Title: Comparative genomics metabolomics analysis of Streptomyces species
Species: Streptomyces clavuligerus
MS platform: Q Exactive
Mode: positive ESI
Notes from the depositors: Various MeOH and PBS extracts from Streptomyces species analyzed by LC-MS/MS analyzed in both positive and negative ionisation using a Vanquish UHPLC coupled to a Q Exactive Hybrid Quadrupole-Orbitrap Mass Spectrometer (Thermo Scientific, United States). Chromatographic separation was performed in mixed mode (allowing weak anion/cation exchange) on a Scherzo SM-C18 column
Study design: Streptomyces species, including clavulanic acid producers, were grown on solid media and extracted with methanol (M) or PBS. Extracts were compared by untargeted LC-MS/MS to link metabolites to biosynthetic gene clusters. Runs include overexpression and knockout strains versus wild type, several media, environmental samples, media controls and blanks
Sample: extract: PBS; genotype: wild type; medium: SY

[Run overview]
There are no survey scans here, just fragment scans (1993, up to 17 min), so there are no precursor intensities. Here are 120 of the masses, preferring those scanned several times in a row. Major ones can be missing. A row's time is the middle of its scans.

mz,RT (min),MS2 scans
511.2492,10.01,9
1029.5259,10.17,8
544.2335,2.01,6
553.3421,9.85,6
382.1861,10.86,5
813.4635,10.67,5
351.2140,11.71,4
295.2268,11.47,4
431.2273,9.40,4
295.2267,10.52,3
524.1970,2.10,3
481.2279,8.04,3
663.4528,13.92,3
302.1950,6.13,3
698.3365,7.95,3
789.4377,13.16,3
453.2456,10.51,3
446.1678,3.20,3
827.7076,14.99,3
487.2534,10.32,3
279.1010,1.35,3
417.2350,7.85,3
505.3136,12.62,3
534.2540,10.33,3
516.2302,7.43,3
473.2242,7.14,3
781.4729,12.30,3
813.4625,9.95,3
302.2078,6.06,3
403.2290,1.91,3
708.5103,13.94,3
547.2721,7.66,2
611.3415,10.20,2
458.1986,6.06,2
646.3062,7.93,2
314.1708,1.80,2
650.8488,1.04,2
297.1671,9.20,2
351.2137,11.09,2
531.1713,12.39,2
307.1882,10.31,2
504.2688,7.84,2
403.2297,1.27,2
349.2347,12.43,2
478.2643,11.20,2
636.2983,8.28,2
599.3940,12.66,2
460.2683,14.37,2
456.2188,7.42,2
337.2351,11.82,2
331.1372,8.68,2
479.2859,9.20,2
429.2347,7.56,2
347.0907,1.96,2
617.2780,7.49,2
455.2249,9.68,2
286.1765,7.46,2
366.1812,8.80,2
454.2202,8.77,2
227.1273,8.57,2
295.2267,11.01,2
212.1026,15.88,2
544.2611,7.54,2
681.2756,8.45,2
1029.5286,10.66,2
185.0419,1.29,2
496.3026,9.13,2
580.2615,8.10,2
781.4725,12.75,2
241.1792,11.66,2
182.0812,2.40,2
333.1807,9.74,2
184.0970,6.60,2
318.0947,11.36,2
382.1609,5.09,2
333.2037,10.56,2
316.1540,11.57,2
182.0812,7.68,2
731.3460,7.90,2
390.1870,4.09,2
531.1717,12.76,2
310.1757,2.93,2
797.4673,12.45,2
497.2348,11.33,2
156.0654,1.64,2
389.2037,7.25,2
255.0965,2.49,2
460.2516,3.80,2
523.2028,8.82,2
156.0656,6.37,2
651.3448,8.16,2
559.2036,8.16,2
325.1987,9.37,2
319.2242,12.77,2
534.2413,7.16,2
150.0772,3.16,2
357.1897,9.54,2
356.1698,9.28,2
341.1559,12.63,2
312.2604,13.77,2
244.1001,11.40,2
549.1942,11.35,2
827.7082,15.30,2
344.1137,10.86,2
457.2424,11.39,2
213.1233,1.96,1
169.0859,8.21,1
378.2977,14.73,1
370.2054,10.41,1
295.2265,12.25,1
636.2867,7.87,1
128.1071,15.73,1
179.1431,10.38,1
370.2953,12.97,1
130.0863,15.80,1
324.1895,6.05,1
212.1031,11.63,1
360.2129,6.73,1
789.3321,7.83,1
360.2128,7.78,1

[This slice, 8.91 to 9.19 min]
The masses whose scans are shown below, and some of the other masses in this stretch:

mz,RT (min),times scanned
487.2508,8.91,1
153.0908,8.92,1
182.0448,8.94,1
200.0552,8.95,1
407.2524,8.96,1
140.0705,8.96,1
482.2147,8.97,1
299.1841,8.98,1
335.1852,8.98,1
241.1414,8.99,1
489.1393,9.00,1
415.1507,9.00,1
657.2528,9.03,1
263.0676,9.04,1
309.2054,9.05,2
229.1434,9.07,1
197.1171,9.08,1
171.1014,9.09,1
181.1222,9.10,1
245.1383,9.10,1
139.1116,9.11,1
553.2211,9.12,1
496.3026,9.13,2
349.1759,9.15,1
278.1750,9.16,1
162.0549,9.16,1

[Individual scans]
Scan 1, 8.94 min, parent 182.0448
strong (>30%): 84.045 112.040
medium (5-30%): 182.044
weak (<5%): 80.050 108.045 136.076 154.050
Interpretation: Composition C8H8NO4+; not identified further.
Annotated peaks:
- m/z 182.044 C8H8NO4+ (precursor)
- m/z 112.040 C5H6NO2+
- m/z 84.045 C4H6NO+
- m/z 80.050 C5H6N+

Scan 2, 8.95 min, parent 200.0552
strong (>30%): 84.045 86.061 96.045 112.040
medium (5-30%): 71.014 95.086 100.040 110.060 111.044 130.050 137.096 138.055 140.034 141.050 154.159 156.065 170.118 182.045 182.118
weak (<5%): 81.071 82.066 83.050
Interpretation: [M+H]+ of C8H9NO5; a weak lead is Clavulanic acid, O=C(O)C1C(=CCO)OC2CC(=O)N21 or something close to it.
Annotated peaks:
- m/z 182.045 C8H8NO4+
- m/z 156.065 C7H10NO3+
- m/z 140.034 C6H6NO3+
- m/z 138.055 C7H8NO2+
- m/z 130.050 C5H8NO3+
- m/z 112.040 C5H6NO2+
- m/z 111.044 C6H7O2+
- m/z 110.060 C6H8NO+
- m/z 100.040 C4H6NO2+
- m/z 96.045 C5H6NO+
- m/z 86.061 C4H8NO+
- m/z 84.045 C4H6NO+
- m/z 83.050 C5H7O+
- m/z 82.066 C5H8N+
- m/z 81.071 C6H9+
- m/z 71.014 C3H3O2+
Chance of each structure for C8H9NO5 [M+H]+:
- Clavulanic acid, O=C(O)C1C(=CCO)OC2CC(=O)N21: 0.45
- 2-(prop-2-ynoylamino)pentanedioic acid, C#CC(=O)NC(CCC(=O)O)C(=O)O: 0.25
- something else: 0.30

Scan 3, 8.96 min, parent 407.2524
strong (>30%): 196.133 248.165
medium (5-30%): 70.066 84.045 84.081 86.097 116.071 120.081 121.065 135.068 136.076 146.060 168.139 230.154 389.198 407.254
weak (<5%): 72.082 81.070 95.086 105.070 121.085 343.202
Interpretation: Small ions: 168.139 C10H18NO+, 136.076 C8H10NO+, 121.065 C8H9O+, 120.081 C8H10N+, 116.071 C5H10NO2+, 86.097 C5H12N+, 84.045 C4H6NO+. Commonly read as 120.081 (phenylalanine immonium), though other structures fit. No formula scored well. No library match.

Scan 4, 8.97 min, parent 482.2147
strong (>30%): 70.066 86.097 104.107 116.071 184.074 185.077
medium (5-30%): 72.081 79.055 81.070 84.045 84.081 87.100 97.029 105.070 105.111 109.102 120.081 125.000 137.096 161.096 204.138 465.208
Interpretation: Small ions: 137.096 C9H13O+, 120.081 C8H10N+, 116.071 C5H10NO2+, 109.102 C8H13+, 105.070 C8H9+, 104.107 C5H14NO+, 97.029 C5H5O2+, 86.097 C5H12N+, 84.045 C4H6NO+, 81.070 C6H9+, 79.055 C6H7+, 72.081 C4H10N+. Commonly read as 120.081 (phenylalanine immonium), 104.107 (choline), 84.045 (glutamate or glutamine fragment), though other structures fit. Formula candidates: C25H33NNaO7+, score 0.15. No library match.

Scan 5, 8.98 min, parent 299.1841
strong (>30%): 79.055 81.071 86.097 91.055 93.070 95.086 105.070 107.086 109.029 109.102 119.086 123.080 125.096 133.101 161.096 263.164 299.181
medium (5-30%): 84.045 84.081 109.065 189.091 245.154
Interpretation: Mass differences fit 2 H2O to 263.164, 3 H2O to 245.154. Small ions: 133.101 C10H13+, 125.096 C8H13O+, 123.080 C8H11O+, 119.086 C9H11+, 109.102 C8H13+, 109.065 C7H9O+, 109.029 C6H5O2+, 107.086 C8H11+, 105.070 C8H9+, 95.086 C7H11+, 93.070 C7H9+, 91.055 C7H7+, 86.097 C5H12N+, 84.081 C5H10N+, 84.045 C4H6NO+, 81.071 C6H9+. Commonly read as 91.055 (benzyl or tropylium), 86.097 (leucine or isoleucine immonium), 84.081 (lysine or pipecolate immonium), though other structures fit. No formula scored well. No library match.

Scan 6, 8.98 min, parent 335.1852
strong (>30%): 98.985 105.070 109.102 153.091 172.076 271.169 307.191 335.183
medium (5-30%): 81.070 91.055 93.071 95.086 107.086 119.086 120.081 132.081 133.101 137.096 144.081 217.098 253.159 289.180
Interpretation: Mass differences fit CO to 307.191, CH2O2 to 289.180, CH2O2 + H2O to 271.169. Small ions: 144.081 C10H10N+, 137.096 C9H13O+, 133.101 C10H13+, 132.081 C9H10N+, 120.081 C8H10N+, 119.086 C9H11+, 109.102 C8H13+, 107.086 C8H11+, 105.070 C8H9+, 95.086 C7H11+, 93.071 C7H9+, 91.055 C7H7+, 81.070 C6H9+. Commonly read as 120.081 (phenylalanine immonium), 91.055 (benzyl or tropylium), though other structures fit. No formula scored well. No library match.

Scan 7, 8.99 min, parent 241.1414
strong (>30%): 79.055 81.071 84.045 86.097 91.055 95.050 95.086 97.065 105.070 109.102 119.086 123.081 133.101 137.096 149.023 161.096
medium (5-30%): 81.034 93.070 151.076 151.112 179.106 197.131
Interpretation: Small ions: 86.097 C5H12N+. Commonly read as 86.097 (leucine or isoleucine immonium), though other structures fit. No formula scored well. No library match.

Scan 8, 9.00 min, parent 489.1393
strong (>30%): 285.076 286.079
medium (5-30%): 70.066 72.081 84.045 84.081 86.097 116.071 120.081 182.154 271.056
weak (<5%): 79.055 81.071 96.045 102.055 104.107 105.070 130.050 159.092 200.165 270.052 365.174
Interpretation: Small ions: 120.081 C8H10N+, 116.071 C5H10NO2+, 86.097 C5H12N+, 84.081 C5H10N+, 84.045 C4H6NO+. No formula scored well. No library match.

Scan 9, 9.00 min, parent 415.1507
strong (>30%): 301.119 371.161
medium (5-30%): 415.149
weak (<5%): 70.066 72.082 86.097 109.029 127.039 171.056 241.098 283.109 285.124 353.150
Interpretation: Mass differences fit CO2 to 371.161. Formula candidates: C21H23N2O7+, score 0.10. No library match.

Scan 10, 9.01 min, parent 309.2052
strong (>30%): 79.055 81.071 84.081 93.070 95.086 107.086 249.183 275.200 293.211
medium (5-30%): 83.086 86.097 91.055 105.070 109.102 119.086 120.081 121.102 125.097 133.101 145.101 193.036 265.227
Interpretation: Small ions: 145.101 C11H13+, 133.101 C10H13+, 125.097 C8H13O+, 121.102 C9H13+, 120.081 C8H10N+, 119.086 C9H11+, 109.102 C8H13+, 107.086 C8H11+, 105.070 C8H9+, 95.086 C7H11+, 93.070 C7H9+, 91.055 C7H7+, 86.097 C5H12N+, 84.081 C5H10N+, 83.086 C6H11+, 81.071 C6H9+, 79.055 C6H7+. Commonly read as 120.081 (phenylalanine immonium), 91.055 (benzyl or tropylium), 86.097 (leucine or isoleucine immonium), though other structures fit. No formula scored well. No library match.

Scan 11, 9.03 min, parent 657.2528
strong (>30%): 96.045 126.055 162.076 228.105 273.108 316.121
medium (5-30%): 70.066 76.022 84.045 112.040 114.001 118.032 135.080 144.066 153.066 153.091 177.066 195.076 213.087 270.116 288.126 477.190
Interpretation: Small ions: 153.066 C7H9N2O2+, 144.066 C6H10NO3+, 135.080 C9H11O+, 126.055 C6H8NO2+, 112.040 C5H6NO2+, 96.045 C5H6NO+, 84.045 C4H6NO+. Commonly read as 84.045 (glutamate or glutamine fragment), though other structures fit. No formula scored well. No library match.

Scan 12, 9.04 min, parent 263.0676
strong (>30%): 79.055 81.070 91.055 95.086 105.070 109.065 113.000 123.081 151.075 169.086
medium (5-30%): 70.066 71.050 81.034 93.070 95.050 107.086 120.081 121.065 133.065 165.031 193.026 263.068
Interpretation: Formula candidates: C10H16O6P+, score 0.74. The first would be C10H15O6P as [M+H]+. Under C10H16O6P+: assigned product ions: 193.026 C6H10O5P+, 169.086 C9H13O3+, 165.031 C5H10O4P+, 151.075 C9H11O2+, 133.065 C9H9O+, 123.081 C8H11O+, 121.065 C8H9O+, 113.000 CH6O4P+, 109.065 C7H9O+, 107.086 C8H11+, 105.070 C8H9+, 95.086 C7H11+, 95.050 C6H7O+, 93.070 C7H9+, 91.055 C7H7+, 81.070 C6H9+, 81.034 C5H5O+, 79.055 C6H7+, 71.050 C4H7O+. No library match.

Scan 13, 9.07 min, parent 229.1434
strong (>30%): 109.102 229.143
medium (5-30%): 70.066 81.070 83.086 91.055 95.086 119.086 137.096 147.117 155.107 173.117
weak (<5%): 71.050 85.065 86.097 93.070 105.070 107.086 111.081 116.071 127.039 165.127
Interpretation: C12H21O4+; most likely C12H20O4 as [M+H]+. No structure assigned.
Annotated peaks:
- m/z 229.143 C12H21O4+ (precursor)
- m/z 173.117 C9H17O3+
- m/z 155.107 C9H15O2+
- m/z 147.117 C11H15+
- m/z 137.096 C9H13O+
- m/z 119.086 C9H11+
- m/z 109.102 C8H13+
- m/z 95.086 C7H11+
- m/z 93.070 C7H9+
- m/z 91.055 C7H7+
- m/z 83.086 C6H11+
- m/z 81.070 C6H9+
- m/z 71.050 C4H7O+

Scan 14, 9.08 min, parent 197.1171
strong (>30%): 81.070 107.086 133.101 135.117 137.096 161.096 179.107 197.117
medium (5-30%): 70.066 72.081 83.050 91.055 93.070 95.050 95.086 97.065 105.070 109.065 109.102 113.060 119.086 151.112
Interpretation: Mass differences fit H2O to 179.107, 2 H2O to 161.096, C2H4O2 to 137.096, CH2O2 + H2O to 133.101. Small ions: 151.112 C10H15O+, 137.096 C9H13O+, 135.117 C10H15+, 133.101 C10H13+, 119.086 C9H11+, 113.060 C6H9O2+, 109.102 C8H13+, 109.065 C7H9O+, 107.086 C8H11+, 105.070 C8H9+, 97.065 C6H9O+, 95.086 C7H11+, 95.050 C6H7O+, 93.070 C7H9+, 91.055 C7H7+, 83.050 C5H7O+, 81.070 C6H9+. Commonly read as 91.055 (benzyl or tropylium), though other structures fit. No formula scored well. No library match.

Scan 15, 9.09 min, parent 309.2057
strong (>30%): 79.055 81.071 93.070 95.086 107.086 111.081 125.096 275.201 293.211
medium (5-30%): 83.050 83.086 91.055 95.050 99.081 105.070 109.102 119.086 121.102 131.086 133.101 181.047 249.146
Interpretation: Small ions: 133.101 C10H13+, 131.086 C10H11+, 125.096 C8H13O+, 121.102 C9H13+, 119.086 C9H11+, 111.081 C7H11O+, 109.102 C8H13+, 107.086 C8H11+, 105.070 C8H9+, 99.081 C6H11O+, 95.086 C7H11+, 95.050 C6H7O+, 93.070 C7H9+, 91.055 C7H7+, 83.086 C6H11+, 83.050 C5H7O+, 81.071 C6H9+, 79.055 C6H7+. Commonly read as 91.055 (benzyl or tropylium), though other structures fit. No formula scored well. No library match.

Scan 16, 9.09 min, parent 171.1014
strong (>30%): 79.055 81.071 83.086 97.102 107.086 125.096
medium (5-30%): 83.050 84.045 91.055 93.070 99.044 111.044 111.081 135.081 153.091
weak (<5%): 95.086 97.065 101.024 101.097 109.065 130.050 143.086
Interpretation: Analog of Terrein (CCCC1CC(=O)C(=O)C1=O); mass difference +16.0313, +CH4. Likely C9H14O3, observed as [M+H]+. The scaffold is a hypothesis.
Annotated peaks:
- m/z 153.091 C9H13O2+
- m/z 135.081 C9H11O+
- m/z 125.096 C8H13O+
- m/z 111.081 C7H11O+
- m/z 111.044 C6H7O2+
- m/z 109.065 C7H9O+
- m/z 107.086 C8H11+
- m/z 97.102 C7H13+
- m/z 97.065 C6H9O+
- m/z 95.086 C7H11+
- m/z 93.070 C7H9+
- m/z 91.055 C7H7+
- m/z 83.086 C6H11+
- m/z 83.050 C5H7O+
- m/z 81.071 C6H9+
- m/z 79.055 C6H7+

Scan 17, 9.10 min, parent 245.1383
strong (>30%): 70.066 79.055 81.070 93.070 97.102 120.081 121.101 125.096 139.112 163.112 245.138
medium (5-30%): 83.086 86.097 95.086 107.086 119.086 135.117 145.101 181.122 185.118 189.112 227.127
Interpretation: Mass differences fit H2O to 227.127, C2H4O2 to 185.118, CH2O2 + H2O to 181.122, C6H10O5 to 83.086. Small ions: 139.112 C9H15O+, 135.117 C10H15+, 125.096 C8H13O+, 121.101 C9H13+, 120.081 C8H10N+, 107.086 C8H11+, 97.102 C7H13+, 95.086 C7H11+, 93.070 C7H9+, 86.097 C5H12N+, 83.086 C6H11+, 81.070 C6H9+, 79.055 C6H7+. Commonly read as 120.081 (phenylalanine immonium), 86.097 (leucine or isoleucine immonium), though other structures fit. No formula scored well. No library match.

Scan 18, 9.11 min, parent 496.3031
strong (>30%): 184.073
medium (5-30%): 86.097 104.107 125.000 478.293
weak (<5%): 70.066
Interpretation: [M+H]+ of PC 15:0, C23H46NO8P.
Annotated peaks:
- m/z 478.293 C23H45NO7P+
- m/z 184.073 C5H15NO4P+
- m/z 125.000 C2H6O4P+
- m/z 104.107 C5H14NO+
- m/z 86.097 C5H12N+

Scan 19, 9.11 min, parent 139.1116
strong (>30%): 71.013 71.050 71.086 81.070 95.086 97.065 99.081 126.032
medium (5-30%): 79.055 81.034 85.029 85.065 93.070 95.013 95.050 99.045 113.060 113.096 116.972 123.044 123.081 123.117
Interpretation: Composition C9H15O+; not identified further.
Annotated peaks:
- m/z 123.081 C8H11O+
- m/z 113.096 C7H13O+
- m/z 99.081 C6H11O+
- m/z 97.065 C6H9O+
- m/z 95.086 C7H11+
- m/z 95.050 C6H7O+
- m/z 93.070 C7H9+
- m/z 85.065 C5H9O+
- m/z 81.070 C6H9+
- m/z 81.034 C5H5O+
- m/z 79.055 C6H7+
- m/z 71.086 C5H11+
- m/z 71.050 C4H7O+

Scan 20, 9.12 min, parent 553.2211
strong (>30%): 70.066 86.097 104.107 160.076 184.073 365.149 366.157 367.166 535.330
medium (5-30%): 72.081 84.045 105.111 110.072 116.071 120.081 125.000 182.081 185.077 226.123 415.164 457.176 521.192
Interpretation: Small ions: 160.076 C10H10NO+, 120.081 C8H10N+, 116.071 C5H10NO2+, 110.072 C5H8N3+, 104.107 C5H14NO+, 86.097 C5H12N+, 84.045 C4H6NO+, 72.081 C4H10N+. Commonly read as 104.107 (choline), 84.045 (glutamate or glutamine fragment), though other structures fit. No formula scored well. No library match.

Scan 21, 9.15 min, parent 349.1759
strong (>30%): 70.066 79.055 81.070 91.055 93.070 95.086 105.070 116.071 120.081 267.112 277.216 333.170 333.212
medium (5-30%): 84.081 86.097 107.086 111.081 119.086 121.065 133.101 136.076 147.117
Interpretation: Best ion formula, uncertain: C18H25N2O5+.
Annotated peaks:
- m/z 147.117 C11H15+
- m/z 136.076 C8H10NO+
- m/z 133.101 C10H13+
- m/z 121.065 C8H9O+
- m/z 120.081 C8H10N+
- m/z 119.086 C9H11+
- m/z 116.071 C5H10NO2+
- m/z 111.081 C7H11O+
- m/z 107.086 C8H11+
- m/z 105.070 C8H9+
- m/z 95.086 C7H11+
- m/z 93.070 C7H9+
- m/z 91.055 C7H7+
- m/z 86.097 C5H12N+
- m/z 84.081 C5H10N+
- m/z 81.070 C6H9+
- m/z 79.055 C6H7+
- m/z 70.066 C4H8N+

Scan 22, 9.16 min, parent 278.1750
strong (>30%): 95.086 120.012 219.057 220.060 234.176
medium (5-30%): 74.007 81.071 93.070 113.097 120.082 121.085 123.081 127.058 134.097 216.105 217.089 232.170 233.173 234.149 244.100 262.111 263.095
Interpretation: C16H24NO3+; most likely C16H23NO3 as [M+H]+. No structure assigned. Some main peaks are unassigned, so the spectrum may be mixed.

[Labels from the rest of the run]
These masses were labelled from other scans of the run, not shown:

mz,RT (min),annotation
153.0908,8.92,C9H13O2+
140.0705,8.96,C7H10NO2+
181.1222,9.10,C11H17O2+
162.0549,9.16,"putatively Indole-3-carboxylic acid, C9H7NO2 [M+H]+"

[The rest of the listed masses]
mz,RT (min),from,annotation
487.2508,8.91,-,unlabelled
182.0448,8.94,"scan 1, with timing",probably [M+H-H2O]+ of the molecule that gives 200.0552 (tentatively Clavulanic acid or an isomer)
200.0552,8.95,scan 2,"tentatively Clavulanic acid or an isomer, C8H9NO5 [M+H]+"
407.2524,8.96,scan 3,unlabelled
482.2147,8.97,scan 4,unlabelled
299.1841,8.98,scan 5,unlabelled
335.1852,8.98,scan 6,unlabelled
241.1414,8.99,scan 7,unlabelled
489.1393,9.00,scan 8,unlabelled
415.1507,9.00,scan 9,unlabelled
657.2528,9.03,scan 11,unlabelled
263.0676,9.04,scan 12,unlabelled
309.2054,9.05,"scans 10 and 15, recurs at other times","unlabelled (perhaps background, or a peak's tail)"
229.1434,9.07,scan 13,probably C12H20O4 [M+H]+
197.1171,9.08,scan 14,unlabelled
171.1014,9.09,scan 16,probably C9H14O3 [M+H]+
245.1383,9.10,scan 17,unlabelled
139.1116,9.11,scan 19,C9H15O+
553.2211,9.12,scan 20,unlabelled
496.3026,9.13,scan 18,"PC 15:0, C23H46NO8P [M+H]+"
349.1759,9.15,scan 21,tentatively C18H25N2O5+
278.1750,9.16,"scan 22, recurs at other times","probably C16H23NO3 [M+H]+ (the spectrum may be mixed) (perhaps background, or a peak's tail)"

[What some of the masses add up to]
- At 8.95 min, 2 masses probably come from one molecule, tentatively Clavulanic acid or an isomer (C8H9NO5): 200.0552 [M+H]+ and 182.0448 [M+H-H2O]+.